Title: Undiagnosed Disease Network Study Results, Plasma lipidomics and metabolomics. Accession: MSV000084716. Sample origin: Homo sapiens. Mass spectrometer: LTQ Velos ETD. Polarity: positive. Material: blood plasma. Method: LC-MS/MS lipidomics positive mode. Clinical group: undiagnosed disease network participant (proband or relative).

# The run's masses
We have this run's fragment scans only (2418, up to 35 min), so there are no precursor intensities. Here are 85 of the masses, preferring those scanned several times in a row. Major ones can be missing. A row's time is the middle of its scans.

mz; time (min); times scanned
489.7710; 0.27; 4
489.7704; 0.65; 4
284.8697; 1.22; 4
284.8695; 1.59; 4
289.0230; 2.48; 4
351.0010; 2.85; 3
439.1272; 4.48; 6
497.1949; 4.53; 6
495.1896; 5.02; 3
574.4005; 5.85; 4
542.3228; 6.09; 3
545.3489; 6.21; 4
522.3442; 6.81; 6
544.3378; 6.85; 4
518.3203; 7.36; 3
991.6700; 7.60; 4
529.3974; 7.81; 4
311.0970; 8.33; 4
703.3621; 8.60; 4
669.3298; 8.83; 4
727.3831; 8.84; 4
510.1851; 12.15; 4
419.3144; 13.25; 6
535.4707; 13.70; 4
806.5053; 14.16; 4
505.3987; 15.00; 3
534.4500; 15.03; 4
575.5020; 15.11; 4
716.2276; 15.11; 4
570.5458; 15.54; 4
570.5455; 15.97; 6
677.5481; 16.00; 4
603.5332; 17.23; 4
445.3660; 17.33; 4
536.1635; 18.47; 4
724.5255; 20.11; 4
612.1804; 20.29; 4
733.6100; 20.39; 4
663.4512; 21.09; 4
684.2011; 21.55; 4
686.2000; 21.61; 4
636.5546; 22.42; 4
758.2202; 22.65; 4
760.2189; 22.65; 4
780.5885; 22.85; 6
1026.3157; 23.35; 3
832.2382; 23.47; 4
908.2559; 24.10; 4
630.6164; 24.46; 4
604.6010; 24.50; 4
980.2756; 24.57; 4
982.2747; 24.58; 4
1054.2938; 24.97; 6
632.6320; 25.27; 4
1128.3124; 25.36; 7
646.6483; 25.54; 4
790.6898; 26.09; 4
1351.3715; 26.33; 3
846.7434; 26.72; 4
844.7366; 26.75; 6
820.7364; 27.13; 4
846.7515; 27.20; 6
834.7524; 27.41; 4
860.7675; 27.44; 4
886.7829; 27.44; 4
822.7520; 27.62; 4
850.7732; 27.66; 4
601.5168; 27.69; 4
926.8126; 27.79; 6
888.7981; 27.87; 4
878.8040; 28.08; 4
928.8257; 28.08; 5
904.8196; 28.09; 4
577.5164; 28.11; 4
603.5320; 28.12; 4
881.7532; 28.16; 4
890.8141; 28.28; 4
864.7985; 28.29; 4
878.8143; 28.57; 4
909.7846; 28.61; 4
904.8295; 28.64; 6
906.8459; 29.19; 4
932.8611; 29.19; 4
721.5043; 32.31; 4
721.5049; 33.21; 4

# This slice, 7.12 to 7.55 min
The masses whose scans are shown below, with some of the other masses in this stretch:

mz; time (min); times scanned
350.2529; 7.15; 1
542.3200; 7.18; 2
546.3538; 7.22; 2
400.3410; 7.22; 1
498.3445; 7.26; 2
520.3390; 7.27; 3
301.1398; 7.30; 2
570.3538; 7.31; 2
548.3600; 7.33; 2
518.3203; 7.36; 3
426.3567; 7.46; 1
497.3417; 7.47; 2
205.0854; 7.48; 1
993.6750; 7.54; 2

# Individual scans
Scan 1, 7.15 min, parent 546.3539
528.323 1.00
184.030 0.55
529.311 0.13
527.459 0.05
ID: Ion formula probably C28H53NO7P+. A better scan would help confirm this.

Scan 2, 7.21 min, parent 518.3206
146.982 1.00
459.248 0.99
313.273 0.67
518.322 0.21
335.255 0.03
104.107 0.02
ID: Tentatively the lipid LPC 16:0 (C24H50NO7P, [M+Na]+).
Peak assignments:
- 146.982 C2H5NaO4P+
- 313.273 C19H37O3+
- 459.248 C21H41NaO7P+ loss of C3H9N
- 518.322 precursor

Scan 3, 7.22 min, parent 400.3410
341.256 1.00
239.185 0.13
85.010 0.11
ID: The ion is C23H46NO4+.

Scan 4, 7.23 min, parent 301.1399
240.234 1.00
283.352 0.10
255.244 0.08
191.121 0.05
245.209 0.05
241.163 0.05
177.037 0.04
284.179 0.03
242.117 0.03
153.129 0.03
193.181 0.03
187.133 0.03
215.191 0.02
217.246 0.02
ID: The ion is C16H22NaO4+. This ion alone may not settle the call.

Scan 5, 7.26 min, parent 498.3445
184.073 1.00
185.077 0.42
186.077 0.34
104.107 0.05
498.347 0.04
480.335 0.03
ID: Ion formula probably C24H51NO7P+. What was isolated is the M+2 isotope of that ion.

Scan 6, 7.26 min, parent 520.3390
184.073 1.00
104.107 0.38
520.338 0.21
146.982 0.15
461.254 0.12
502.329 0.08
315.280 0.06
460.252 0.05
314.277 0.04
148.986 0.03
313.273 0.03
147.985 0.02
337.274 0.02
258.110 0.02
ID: Tentatively the lipid LPC 18:2 (C26H50NO7P, [M+H]+).
Peak assignments:
- 104.107 C5H14NO+
- 184.073 C5H15NO4P+
- 502.329 C26H49NO6P+ loss of H2O
- 520.338 precursor

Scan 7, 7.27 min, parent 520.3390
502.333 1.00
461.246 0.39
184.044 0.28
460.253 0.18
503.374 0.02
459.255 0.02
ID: The ion is C26H51NO7P+. A better scan would help confirm this.

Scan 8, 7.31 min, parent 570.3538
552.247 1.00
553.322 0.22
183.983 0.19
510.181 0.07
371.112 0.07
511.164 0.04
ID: The ion is C30H53NO7P+. A better scan would help confirm this. Much of the strong signal is not assigned to this ion.

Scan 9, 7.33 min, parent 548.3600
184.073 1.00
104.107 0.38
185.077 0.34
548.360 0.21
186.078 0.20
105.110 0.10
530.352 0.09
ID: Tentatively the lipid LPC 20:3 (C28H52NO7P, [M+H]+). What was isolated is the M+2 isotope of that ion.

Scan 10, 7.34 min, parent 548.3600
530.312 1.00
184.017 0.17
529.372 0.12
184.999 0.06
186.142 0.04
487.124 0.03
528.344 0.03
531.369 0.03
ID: Ion formula probably C28H53NO7P+. What was isolated is the M+2 isotope of that ion.

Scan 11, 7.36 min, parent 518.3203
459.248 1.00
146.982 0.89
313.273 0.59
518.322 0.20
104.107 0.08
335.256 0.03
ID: Tentatively the lipid LPC 16:0 (C24H50NO7P, [M+Na]+).
Peak assignments:
- 104.107 C5H14NO+
- 146.982 C2H5NaO4P+
- 313.273 C19H37O3+
- 459.248 C21H41NaO7P+ loss of C3H9N
- 518.322 precursor

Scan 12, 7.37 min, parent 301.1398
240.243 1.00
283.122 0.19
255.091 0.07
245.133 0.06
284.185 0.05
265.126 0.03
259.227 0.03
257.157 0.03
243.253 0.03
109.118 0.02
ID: The ion is C16H22NaO4+. This ion alone may not settle the call.

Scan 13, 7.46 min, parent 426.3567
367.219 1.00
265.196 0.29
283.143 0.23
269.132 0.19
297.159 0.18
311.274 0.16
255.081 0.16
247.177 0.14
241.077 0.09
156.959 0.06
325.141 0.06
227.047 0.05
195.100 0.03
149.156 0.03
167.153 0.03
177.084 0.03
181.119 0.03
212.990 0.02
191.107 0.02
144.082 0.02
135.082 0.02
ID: Ion formula probably C25H48NO4+. A better scan would help confirm this. Much of the strong signal is not assigned to this ion.

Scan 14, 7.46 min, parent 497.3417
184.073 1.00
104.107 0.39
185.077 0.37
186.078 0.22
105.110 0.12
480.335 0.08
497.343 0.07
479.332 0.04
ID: The ion is C24H51NO7P+. Likely class: Glycerophospholipids. What was isolated is the M+1 isotope of that ion.

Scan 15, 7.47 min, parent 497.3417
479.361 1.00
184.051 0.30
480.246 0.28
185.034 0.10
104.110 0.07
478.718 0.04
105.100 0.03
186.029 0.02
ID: The ion is C24H51NO7P+. What was isolated is the M+1 isotope of that ion.

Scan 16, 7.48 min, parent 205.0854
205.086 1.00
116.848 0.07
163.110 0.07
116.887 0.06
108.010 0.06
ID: Ion formula probably C12H13O3+. A better scan would help confirm this.

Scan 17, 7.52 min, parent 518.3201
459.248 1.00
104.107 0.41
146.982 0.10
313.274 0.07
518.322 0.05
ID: Likely the lipid LPC 16:0 (C24H50NO7P, [M+Na]+).
Peak assignments:
- 104.107 C5H14NO+
- 146.982 C2H5NaO4P+
- 313.274 C19H37O3+
- 459.248 C21H41NaO7P+ loss of C3H9N
- 518.322 precursor

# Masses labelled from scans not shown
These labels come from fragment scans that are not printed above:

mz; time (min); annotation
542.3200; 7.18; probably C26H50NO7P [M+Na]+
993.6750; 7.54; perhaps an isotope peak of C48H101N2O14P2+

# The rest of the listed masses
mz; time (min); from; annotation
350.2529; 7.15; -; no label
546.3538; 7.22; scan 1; tentatively C28H53NO7P+
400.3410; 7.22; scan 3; probably C23H46NO4+
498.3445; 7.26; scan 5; perhaps an isotope peak of C24H51NO7P+
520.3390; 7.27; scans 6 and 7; tentatively LPC 18:2, C26H50NO7P [M+H]+
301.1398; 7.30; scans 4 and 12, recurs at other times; probably C16H22NaO4+ (perhaps background, or a peak's tail)
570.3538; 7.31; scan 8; probably C30H53NO7P+ (the spectrum may be mixed)
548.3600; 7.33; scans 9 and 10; perhaps an isotope peak of C28H53NO7P+
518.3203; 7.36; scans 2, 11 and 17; likely LPC 16:0, C24H50NO7P [M+Na]+
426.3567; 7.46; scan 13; tentatively C25H48NO4+ (the spectrum may be mixed)
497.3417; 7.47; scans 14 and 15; perhaps an isotope peak of C24H51NO7P+
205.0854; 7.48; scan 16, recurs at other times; tentatively C12H13O3+ (perhaps background, or a peak's tail)